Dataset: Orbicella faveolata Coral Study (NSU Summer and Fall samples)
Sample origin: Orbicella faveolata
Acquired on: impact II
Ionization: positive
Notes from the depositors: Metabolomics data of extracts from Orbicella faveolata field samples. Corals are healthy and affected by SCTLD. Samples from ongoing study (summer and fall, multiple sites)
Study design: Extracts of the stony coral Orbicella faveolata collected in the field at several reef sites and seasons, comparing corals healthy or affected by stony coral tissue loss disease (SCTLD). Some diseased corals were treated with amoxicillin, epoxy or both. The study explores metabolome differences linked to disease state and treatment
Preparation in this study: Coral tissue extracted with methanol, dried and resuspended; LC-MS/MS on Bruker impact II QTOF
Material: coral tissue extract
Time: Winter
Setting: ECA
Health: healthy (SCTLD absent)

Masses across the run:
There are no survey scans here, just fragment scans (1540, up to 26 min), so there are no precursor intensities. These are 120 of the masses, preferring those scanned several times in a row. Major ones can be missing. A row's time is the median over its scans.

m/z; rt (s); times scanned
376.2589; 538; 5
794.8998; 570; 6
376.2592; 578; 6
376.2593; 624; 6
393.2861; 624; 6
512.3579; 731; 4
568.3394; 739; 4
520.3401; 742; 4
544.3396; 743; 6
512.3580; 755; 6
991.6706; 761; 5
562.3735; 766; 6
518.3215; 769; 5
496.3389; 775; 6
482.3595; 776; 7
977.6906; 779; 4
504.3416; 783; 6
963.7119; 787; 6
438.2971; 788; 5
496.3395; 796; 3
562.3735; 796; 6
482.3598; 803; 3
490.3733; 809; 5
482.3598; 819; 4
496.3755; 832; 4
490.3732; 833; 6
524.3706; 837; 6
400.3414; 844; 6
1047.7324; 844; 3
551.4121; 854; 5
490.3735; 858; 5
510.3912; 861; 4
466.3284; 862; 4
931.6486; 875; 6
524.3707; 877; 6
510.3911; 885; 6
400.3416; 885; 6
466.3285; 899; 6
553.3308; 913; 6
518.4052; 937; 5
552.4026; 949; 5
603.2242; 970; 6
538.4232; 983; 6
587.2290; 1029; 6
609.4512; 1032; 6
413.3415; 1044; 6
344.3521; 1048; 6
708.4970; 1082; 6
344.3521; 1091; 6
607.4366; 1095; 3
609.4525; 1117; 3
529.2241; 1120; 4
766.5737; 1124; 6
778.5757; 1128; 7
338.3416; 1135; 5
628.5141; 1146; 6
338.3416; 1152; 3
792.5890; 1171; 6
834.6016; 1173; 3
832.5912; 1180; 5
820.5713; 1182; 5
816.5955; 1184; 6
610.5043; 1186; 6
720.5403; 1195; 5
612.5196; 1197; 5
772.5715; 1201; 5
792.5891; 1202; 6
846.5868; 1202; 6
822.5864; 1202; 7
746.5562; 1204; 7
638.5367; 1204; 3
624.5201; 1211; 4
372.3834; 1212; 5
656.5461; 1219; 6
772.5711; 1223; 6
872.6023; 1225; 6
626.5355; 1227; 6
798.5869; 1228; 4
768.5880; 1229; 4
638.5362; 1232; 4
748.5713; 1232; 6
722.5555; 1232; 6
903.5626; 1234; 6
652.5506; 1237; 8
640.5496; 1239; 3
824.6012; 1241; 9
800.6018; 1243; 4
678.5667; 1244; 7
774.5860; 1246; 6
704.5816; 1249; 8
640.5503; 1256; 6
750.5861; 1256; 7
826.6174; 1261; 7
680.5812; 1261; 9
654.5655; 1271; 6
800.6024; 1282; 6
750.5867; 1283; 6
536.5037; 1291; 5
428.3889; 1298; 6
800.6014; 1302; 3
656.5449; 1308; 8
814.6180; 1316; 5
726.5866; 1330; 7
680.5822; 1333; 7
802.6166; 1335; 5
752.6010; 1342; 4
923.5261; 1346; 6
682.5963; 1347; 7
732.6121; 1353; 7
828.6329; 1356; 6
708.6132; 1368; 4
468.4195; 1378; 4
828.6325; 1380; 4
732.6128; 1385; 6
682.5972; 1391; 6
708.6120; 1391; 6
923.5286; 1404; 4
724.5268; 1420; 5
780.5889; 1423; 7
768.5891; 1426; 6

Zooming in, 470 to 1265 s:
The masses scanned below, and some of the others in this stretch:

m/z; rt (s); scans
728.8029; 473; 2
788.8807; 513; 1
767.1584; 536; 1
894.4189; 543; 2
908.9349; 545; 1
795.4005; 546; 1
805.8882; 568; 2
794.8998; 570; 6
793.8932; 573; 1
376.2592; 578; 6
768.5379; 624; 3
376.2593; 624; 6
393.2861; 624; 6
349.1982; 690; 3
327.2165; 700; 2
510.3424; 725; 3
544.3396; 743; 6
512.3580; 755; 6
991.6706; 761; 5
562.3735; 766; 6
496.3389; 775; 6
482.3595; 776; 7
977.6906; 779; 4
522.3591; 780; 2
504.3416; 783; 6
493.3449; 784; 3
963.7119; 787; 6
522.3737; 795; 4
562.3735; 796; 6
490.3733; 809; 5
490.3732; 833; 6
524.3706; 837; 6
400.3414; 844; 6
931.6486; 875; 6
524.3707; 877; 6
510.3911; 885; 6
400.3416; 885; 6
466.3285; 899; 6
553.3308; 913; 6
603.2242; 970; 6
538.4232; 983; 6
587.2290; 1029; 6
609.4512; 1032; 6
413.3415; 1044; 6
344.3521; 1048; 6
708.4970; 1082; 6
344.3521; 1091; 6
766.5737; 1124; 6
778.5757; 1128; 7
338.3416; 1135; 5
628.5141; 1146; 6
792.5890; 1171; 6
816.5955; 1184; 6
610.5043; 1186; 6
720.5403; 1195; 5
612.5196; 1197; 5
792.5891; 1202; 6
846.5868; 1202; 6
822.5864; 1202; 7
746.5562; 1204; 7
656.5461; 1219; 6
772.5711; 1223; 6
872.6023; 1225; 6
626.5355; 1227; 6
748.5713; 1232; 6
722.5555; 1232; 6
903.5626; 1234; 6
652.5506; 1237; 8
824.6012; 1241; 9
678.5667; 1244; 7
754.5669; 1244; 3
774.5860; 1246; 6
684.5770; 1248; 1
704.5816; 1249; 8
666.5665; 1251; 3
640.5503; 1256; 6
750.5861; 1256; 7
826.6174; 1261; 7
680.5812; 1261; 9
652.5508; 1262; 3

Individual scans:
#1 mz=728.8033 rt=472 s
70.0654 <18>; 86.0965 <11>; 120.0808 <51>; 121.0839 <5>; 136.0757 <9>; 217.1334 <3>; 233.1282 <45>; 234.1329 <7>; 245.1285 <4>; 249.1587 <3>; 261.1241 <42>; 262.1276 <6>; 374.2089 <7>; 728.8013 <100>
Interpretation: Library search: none. No formula scored well. Low-mass fragments fit 136.0757 C8H10NO+, 120.0808 C8H10N+, 86.0965 C5H12N+, 70.0654 C4H8N+.

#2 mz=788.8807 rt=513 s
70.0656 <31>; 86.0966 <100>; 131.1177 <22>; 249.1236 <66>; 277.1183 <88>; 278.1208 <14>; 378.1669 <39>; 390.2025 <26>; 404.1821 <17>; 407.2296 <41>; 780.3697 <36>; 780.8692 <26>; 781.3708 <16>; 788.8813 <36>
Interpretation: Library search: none. No formula scored well. Low-mass fragments fit 131.1177 C6H15N2O+, 86.0966 C5H12N+, 70.0656 C4H8N+.

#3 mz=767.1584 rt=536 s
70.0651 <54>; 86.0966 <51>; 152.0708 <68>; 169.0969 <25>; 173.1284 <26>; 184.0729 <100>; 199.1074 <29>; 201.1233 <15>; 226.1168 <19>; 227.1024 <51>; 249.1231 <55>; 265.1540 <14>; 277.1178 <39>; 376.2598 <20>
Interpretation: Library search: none. No formula scored well. Low-mass fragments fit 173.1284 C8H17N2O2+, 169.0969 C8H13N2O2+, 152.0708 C8H10NO2+, 86.0966 C5H12N+, 70.0651 C4H8N+.

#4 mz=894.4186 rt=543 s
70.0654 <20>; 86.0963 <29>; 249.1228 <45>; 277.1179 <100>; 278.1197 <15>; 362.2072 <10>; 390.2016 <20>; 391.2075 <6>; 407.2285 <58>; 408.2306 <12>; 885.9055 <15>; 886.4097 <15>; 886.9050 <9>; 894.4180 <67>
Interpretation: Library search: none. No formula scored well. Low-mass fragments fit 86.0963 C5H12N+, 70.0654 C4H8N+.

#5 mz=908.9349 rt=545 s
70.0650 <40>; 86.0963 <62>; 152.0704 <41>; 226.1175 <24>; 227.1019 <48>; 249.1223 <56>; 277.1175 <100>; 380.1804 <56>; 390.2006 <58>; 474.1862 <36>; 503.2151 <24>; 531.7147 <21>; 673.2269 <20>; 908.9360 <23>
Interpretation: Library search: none. No formula scored well. Low-mass fragments fit 152.0704 C8H10NO2+, 86.0963 C5H12N+, 70.0650 C4H8N+.

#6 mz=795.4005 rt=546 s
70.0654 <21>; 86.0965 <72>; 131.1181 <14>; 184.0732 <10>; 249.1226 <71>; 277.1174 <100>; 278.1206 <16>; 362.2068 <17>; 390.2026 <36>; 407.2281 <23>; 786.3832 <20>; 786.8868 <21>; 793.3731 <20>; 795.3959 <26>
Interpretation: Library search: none. No formula scored well. Low-mass fragments fit 131.1181 C6H15N2O+, 86.0965 C5H12N+, 70.0654 C4H8N+.

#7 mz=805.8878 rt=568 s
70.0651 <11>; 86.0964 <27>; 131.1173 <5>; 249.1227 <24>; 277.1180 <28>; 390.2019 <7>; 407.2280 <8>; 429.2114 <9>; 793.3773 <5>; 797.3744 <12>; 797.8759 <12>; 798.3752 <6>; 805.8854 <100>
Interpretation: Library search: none. No formula scored well. Low-mass fragments fit 86.0964 C5H12N+, 70.0651 C4H8N+.

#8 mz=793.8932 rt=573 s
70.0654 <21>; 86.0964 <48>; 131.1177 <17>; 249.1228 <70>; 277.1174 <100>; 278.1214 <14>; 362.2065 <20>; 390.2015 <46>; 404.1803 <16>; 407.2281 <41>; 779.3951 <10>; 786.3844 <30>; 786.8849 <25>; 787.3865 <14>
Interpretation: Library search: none. No formula scored well. Low-mass fragments fit 131.1177 C6H15N2O+, 86.0964 C5H12N+, 70.0654 C4H8N+.

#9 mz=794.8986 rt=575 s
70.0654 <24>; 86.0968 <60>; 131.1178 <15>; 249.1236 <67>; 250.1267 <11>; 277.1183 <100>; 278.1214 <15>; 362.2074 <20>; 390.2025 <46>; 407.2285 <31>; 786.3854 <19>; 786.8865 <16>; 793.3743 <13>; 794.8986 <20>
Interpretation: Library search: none. No formula scored well. Low-mass fragments fit 131.1178 C6H15N2O+, 86.0968 C5H12N+, 70.0654 C4H8N+.

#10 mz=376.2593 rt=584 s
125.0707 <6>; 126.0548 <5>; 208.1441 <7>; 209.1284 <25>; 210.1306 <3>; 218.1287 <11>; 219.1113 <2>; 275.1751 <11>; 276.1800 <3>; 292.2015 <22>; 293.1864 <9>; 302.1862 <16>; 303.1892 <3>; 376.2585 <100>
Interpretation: Likely CC(C)(C)C(=O)Nc1cc(NC(=O)C(C)(C)C)cc(NC(=O)C(C)(C)C)c1 (C21H33N3O3, [M+H]+). Likely class: Benzene and substituted derivatives.
Possible structures for C21H33N3O3 [M+H]+ (probability):
CC(C)(C)C(=O)Nc1cc(NC(=O)C(C)(C)C)cc(NC(=O)C(C)(C)C)c1 (71%)
something else (29%)
Peak formulas, by exact mass:
376.2585 = C21H34N3O3+ (precursor)
302.1862 = C17H24N3O2+ (loss of C4H10O)
293.1864 = C16H25N2O3+ (loss of C5H9N)
292.2015 = C16H26N3O2+ (piece *Nc1cc(NC(=O)C(C)(C)C)cc(NC(=O)C(C)(C)C)c1)
275.1751 = C16H23N2O2+ (piece *c1cc(NC(=O)C(C)(C)C)cc(NC(=O)C(C)(C)C)c1)
218.1287 = C12H16N3O+ (loss of C9H18O2)
209.1284 = C11H17N2O2+ (loss of C10H17NO)
208.1441 = C11H18N3O+ (loss of C10H16O2)
126.0548 = C6H8NO2+
125.0707 = C6H9N2O+

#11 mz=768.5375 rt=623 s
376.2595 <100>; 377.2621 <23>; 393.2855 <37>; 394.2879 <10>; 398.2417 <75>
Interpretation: [2M+NH4]+ of C21H33N3O3; best candidate, uncertain: CC(C)(C)C(=O)Nc1cc(NC(=O)C(C)(C)C)cc(NC(=O)C(C)(C)C)c1. Another ion of the same compound would help confirm this.
Peak formulas, by exact mass:
393.2855 = C21H37N4O3+
376.2595 = C21H34N3O3+

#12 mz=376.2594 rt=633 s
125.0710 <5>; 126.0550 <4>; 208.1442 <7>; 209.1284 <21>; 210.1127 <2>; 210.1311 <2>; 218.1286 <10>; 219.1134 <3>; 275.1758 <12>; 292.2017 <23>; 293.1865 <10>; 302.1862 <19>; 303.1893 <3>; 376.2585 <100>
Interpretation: Appears at about the same time as scan 11, and together they fit one molecule, C21H33N3O3, as [2M+NH4]+ there and [M+H]+ here. Likely CC(C)(C)C(=O)Nc1cc(NC(=O)C(C)(C)C)cc(NC(=O)C(C)(C)C)c1 (C21H33N3O3, [M+H]+). Likely class: Benzene and substituted derivatives.
Possible structures for C21H33N3O3 [M+H]+ (probability):
CC(C)(C)C(=O)Nc1cc(NC(=O)C(C)(C)C)cc(NC(=O)C(C)(C)C)c1 (71%)
something else (29%)
Peak formulas, by exact mass:
376.2585 = C21H34N3O3+ (precursor)
302.1862 = C17H24N3O2+ (loss of C4H10O)
293.1865 = C16H25N2O3+ (loss of C5H9N)
292.2017 = C16H26N3O2+ (piece *Nc1cc(NC(=O)C(C)(C)C)cc(NC(=O)C(C)(C)C)c1)
275.1758 = C16H23N2O2+ (piece *c1cc(NC(=O)C(C)(C)C)cc(NC(=O)C(C)(C)C)c1)
219.1134 = C12H15N2O2+ (loss of C9H19NO)
218.1286 = C12H16N3O+ (loss of C9H18O2)
210.1127 = C11H16NO3+ (loss of C10H18N2)
209.1284 = C11H17N2O2+ (loss of C10H17NO)
208.1442 = C11H18N3O+ (loss of C10H16O2)
126.0550 = C6H8NO2+
125.0710 = C6H9N2O+

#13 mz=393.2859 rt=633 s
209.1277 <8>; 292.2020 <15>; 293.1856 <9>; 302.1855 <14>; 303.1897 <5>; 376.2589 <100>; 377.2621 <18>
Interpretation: Comes out with scan 12, and the two masses fit one molecule, C21H33N3O3, as [M+H]+ there and [M+NH4]+ here. [M+NH4]+ of C21H33N3O3; best candidate, uncertain: CC(C)(C)C(=O)Nc1cc(NC(=O)C(C)(C)C)cc(NC(=O)C(C)(C)C)c1. Likely class: Benzene and substituted derivatives.
Possible structures for C21H33N3O3 [M+NH4]+ (probability):
CC(C)(C)C(=O)Nc1cc(NC(=O)C(C)(C)C)cc(NC(=O)C(C)(C)C)c1 (67%)
N-[3,5-bis(2-methylbutanoylamino)phenyl]-2-methylbutanamide, CCC(C)C(=O)Nc1cc(NC(=O)C(C)CC)cc(NC(=O)C(C)CC)c1 (5%)
something else (28%)
Peak formulas, by exact mass:
376.2589 = C21H34N3O3+ (loss of NH3)
293.1856 = C16H25N2O3+ (loss of C5H12N2)
292.2020 = C16H26N3O2+ (loss of C5H11NO)
209.1277 = C11H17N2O2+ (loss of C10H20N2O)

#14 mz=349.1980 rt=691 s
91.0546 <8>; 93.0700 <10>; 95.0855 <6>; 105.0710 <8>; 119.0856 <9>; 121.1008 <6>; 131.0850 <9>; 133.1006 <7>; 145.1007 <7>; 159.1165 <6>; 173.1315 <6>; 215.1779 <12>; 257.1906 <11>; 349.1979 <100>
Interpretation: Likely formula C18H30O5 ([M+Na]+, ion C18H30NaO5+). This scan alone may not settle the call.
Peak formulas, by exact mass:
349.1979 = C18H30NaO5+ (precursor)
257.1906 = C18H25O+
173.1315 = C13H17+
159.1165 = C12H15+
145.1007 = C11H13+
133.1006 = C10H13+
131.0850 = C10H11+
121.1008 = C9H13+
119.0856 = C9H11+
95.0855 = C7H11+
93.0700 = C7H9+
91.0546 = C7H7+

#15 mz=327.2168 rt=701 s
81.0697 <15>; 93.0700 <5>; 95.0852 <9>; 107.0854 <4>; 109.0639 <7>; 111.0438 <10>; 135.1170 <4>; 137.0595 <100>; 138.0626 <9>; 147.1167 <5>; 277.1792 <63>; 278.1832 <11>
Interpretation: Tentative composition C18H31O5+.
Possible structures for C18H30O5 [M+H]+ (probability):
11-(2-methoxy-3,4-dimethyl-5-oxofuran-2-yl)undecanoic acid, COC1(CCCCCCCCCCC(=O)O)OC(=O)C(C)=C1C (23%)
COC(=O)CCCCCCCCCCC1(O)OC(=O)C(C)=C1C (6%)
something else (71%)
Peak formulas, by exact mass:
277.1792 = C17H25O3+
147.1167 = C11H15+ (loss of C7H16O5)
137.0595 = C8H9O2+ (loss of C10H22O3)
135.1170 = C10H15+ (loss of C8H16O5)
111.0438 = C6H7O2+
109.0639 = C7H9O+
107.0854 = C8H11+
95.0852 = C7H11+
93.0700 = C7H9+
81.0697 = C6H9+

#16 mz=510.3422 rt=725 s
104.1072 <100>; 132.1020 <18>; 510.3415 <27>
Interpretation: [M+H]+ of C28H47NO7; probably LDGCC 18:4, CCC=CCC=CCC=CCC=CCCCCC(=O)OCC(O)COC(OCC[N+](C)(C)C)C(=O)[O-] or a near isomer. Likely class: Fatty Acyls.
Peak formulas, by exact mass:
510.3415 = C28H48NO7+ (precursor)
132.1020 = C6H14NO2+
104.1072 = C5H14NO+

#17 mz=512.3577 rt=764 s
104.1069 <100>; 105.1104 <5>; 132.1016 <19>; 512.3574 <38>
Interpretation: [M+H]+ of C28H49NO7; a weak lead is LDGCC 18:3, CCC=CCC=CCC=CCCCCCCCC(=O)OCC(O)COC(OCC[N+](C)(C)C)C(=O)[O-] or something close to it. This scan alone may not settle the call.
Peak formulas, by exact mass:
512.3574 = C28H50NO7+ (precursor)
132.1016 = C6H14NO2+
104.1069 = C5H14NO+

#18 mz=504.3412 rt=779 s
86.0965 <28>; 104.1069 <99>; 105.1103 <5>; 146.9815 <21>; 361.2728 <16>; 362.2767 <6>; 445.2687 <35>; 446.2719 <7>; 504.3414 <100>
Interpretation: A weak lead: LPC O-16:0, C24H52NO6P, [M+Na]+.
Peak formulas, by exact mass:
504.3414 = C24H52NNaO6P+ (precursor)
445.2687 = C21H43NaO6P+ (loss of C3H9N)
361.2728 = C23H37O3+
146.9815 = C2H5NaO4P+
104.1069 = C5H14NO+
86.0965 = C5H12N+

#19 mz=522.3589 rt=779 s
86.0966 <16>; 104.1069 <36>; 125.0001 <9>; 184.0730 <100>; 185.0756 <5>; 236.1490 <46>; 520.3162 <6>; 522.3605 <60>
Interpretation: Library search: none. No formula scored well. Low-mass fragments fit 104.1069 C5H14NO+, 86.0966 C5H12N+.

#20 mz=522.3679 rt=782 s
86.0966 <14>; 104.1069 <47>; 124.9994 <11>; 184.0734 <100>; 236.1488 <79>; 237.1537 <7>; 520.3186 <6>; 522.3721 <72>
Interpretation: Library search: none. No formula scored well. Low-mass fragments fit 104.1069 C5H14NO+, 86.0966 C5H12N+.

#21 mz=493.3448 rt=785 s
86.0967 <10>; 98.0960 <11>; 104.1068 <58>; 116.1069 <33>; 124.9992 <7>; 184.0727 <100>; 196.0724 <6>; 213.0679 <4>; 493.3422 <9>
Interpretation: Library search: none. No formula scored well. Low-mass fragments fit 116.1069 C6H14NO+, 104.1068 C5H14NO+, 98.0960 C6H12N+, 86.0967 C5H12N+.

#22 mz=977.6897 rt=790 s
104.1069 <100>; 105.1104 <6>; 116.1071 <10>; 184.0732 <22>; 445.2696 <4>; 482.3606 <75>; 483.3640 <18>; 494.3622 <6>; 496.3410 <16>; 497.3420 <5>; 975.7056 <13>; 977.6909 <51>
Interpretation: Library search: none. No formula scored well. Low-mass fragments fit 116.1071 C6H14NO+, 104.1069 C5H14NO+.

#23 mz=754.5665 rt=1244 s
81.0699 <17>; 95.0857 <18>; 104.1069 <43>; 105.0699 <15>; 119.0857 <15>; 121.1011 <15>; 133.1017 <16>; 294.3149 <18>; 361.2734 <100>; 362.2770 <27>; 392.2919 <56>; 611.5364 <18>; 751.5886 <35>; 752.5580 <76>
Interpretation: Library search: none. No formula scored well. Low-mass fragments fit 121.1011 C9H13+, 119.0857 C9H11+, 105.0699 C8H9+, 104.1069 C5H14NO+, 95.0857 C7H11+, 81.0699 C6H9+.

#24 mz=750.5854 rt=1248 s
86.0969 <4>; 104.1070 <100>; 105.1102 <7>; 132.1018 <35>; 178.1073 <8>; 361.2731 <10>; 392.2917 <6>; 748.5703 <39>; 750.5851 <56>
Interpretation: Likely formula C44H79NO8 ([M+H]+, ion C44H80NO8+). Likely class: Glycerolipids.
Peak formulas, by exact mass:
750.5851 = C44H80NO8+ (precursor)
361.2731 = C23H37O3+
178.1073 = C7H16NO4+
132.1018 = C6H14NO2+
104.1070 = C5H14NO+
86.0969 = C5H12N+

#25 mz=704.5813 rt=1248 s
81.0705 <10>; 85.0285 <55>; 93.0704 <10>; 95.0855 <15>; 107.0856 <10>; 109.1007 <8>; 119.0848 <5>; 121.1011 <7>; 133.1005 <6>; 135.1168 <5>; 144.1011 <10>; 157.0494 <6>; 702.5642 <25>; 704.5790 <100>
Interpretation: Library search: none. Ranked ion formulas (unconfirmed): C43H78NO6+ 0.81. Under C43H78NO6+: assigned product ions: 157.0494 C7H9O4+, 135.1168 C10H15+, 133.1005 C10H13+, 121.1011 C9H13+, 119.0848 C9H11+, 109.1007 C8H13+, 107.0856 C8H11+, 95.0855 C7H11+, 93.0704 C7H9+, 85.0285 C4H5O2+, 81.0705 C6H9+.

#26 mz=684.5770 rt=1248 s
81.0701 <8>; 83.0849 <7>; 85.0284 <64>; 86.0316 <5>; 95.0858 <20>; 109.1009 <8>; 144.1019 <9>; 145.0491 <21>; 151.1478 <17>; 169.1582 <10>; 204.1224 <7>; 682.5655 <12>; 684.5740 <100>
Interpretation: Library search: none. No formula scored well. Low-mass fragments fit 169.1582 C11H21O+, 151.1478 C11H19+, 144.1019 C7H14NO2+, 109.1009 C8H13+, 95.0858 C7H11+, 85.0284 C4H5O2+, 83.0849 C6H11+, 81.0701 C6H9+.

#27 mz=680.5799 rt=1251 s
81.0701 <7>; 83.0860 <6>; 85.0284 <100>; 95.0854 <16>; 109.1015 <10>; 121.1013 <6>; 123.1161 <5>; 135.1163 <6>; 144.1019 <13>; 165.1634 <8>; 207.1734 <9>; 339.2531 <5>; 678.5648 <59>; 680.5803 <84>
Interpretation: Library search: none. Ranked ion formulas (unconfirmed): C41H78NO6+ 0.62. Under C41H78NO6+: fragment formulas: 339.2531 C20H35O4+, 207.1734 C14H23O+, 165.1634 C12H21+, 135.1163 C10H15+, 123.1161 C9H15+, 121.1013 C9H13+, 109.1015 C8H13+, 95.0854 C7H11+, 85.0284 C4H5O2+, 83.0860 C6H11+, 81.0701 C6H9+.

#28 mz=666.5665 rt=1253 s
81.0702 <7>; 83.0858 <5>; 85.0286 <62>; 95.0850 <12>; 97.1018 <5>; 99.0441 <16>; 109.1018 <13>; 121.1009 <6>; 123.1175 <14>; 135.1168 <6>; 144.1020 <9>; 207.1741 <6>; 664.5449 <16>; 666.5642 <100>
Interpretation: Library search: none. Ranked ion formulas (unconfirmed): C40H76NO6+ 0.69. Under C40H76NO6+: assigned product ions: 207.1741 C14H23O+, 135.1168 C10H15+, 123.1175 C9H15+, 121.1009 C9H13+, 109.1018 C8H13+, 99.0441 C5H7O2+, 97.1018 C7H13+, 95.0850 C7H11+, 85.0286 C4H5O2+, 83.0858 C6H11+, 81.0702 C6H9+.

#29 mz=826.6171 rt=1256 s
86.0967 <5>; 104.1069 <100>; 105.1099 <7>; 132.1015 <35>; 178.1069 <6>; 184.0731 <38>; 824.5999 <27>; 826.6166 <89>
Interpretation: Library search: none. No formula scored well. Low-mass fragments fit 132.1015 C6H14NO2+, 104.1069 C5H14NO+, 86.0967 C5H12N+.

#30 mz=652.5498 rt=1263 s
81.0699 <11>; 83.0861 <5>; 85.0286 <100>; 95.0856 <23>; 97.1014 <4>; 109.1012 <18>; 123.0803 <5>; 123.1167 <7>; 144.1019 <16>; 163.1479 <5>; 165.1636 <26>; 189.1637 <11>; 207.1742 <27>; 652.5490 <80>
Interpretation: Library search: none. Ranked ion formulas (unconfirmed): C39H74NO6+ 0.88. Under C39H74NO6+: peaks explained: 207.1742 C14H23O+, 189.1637 C14H21+, 165.1636 C12H21+, 163.1479 C12H19+, 123.1167 C9H15+, 123.0803 C8H11O+, 109.1012 C8H13+, 97.1014 C7H13+, 95.0856 C7H11+, 85.0286 C4H5O2+, 83.0861 C6H11+, 81.0699 C6H9+.

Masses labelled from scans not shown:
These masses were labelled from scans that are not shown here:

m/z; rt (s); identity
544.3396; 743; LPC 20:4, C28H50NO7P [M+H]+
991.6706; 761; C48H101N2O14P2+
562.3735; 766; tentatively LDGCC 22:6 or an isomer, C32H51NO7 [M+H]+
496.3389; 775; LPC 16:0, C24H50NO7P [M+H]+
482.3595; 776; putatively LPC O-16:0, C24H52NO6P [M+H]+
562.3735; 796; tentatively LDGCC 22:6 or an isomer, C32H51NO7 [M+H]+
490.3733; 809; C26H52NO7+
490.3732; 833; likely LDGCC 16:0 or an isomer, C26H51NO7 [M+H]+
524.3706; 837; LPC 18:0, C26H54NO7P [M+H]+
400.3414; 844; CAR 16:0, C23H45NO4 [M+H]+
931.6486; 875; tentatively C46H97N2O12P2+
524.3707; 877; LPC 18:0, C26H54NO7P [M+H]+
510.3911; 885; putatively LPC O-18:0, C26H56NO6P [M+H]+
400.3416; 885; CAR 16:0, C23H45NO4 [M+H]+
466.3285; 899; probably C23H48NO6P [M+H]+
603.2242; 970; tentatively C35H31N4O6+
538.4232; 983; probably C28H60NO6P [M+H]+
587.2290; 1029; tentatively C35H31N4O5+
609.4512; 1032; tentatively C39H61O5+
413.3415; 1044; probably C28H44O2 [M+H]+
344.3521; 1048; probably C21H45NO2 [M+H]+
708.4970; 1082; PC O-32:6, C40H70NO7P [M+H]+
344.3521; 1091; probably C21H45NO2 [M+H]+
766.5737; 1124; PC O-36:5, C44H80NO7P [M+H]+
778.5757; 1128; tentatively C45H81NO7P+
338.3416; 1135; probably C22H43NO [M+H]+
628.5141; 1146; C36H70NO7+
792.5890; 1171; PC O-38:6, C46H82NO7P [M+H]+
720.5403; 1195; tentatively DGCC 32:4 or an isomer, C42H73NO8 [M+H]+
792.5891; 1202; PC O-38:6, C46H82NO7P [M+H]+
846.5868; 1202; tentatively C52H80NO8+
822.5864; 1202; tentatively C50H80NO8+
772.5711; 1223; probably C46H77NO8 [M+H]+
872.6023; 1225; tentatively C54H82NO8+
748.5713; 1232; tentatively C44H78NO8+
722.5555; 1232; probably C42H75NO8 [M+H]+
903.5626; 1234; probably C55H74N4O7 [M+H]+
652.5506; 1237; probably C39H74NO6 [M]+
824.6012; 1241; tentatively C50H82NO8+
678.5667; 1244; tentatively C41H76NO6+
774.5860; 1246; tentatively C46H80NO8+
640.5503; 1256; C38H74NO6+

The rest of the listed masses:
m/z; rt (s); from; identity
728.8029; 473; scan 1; not assigned
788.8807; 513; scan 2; not assigned
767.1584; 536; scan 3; not assigned
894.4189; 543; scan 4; not assigned
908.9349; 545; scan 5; not assigned
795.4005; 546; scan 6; not assigned
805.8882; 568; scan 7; not assigned
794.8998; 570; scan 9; not assigned
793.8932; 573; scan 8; not assigned
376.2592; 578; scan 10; likely CC(C)(C)C(=O)Nc1cc(NC(=O)C(C)(C)C)cc(NC(=O)C(C)(C)C)c1, C21H33N3O3 [M+H]+, usually a lab contaminant
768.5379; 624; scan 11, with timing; probably [2M+NH4]+ of the molecule that gives 376.2593 (C21H33N3O3), usually a lab contaminant
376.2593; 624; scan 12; likely CC(C)(C)C(=O)Nc1cc(NC(=O)C(C)(C)C)cc(NC(=O)C(C)(C)C)c1, C21H33N3O3 [M+H]+, usually a lab contaminant
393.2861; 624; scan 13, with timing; probably [M+NH4]+ of the molecule that gives 376.2593 (C21H33N3O3), usually a lab contaminant
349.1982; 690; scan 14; probably C18H30O5 [M+Na]+
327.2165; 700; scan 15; tentatively C18H31O5+
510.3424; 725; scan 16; likely LDGCC 18:4 or an isomer, C28H47NO7 [M+H]+
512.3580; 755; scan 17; tentatively LDGCC 18:3 or an isomer, C28H49NO7 [M+H]+
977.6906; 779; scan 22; not assigned
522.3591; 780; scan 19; not assigned
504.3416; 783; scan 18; tentatively LPC O-16:0, C24H52NO6P [M+Na]+
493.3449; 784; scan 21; not assigned
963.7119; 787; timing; probably [2M+H]+ of the molecule that gives 504.3416 (tentatively LPC O-16:0)
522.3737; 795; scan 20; not assigned
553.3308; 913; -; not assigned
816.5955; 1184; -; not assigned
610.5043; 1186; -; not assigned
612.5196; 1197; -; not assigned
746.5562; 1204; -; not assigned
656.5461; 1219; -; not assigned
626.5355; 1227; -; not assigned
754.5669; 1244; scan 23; not assigned
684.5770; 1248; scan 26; not assigned
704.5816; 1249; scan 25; not assigned
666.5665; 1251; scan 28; not assigned
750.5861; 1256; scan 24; probably C44H79NO8 [M+H]+
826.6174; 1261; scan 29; not assigned
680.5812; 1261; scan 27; not assigned
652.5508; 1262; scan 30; not assigned

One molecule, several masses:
- At 624 s, 3 masses probably come from one molecule, likely CC(C)(C)C(=O)Nc1cc(NC(=O)C(C)(C)C)cc(NC(=O)C(C)(C)C)c1 (C21H33N3O3), usually a lab contaminant: 376.2593 [M+H]+, 393.2861 [M+NH4]+ and 768.5379 [2M+NH4]+.
- At 783 s, 2 masses probably come from one molecule, tentatively LPC O-16:0 (C24H52NO6P): 504.3416 [M+Na]+ and 963.7119 [2M+H]+.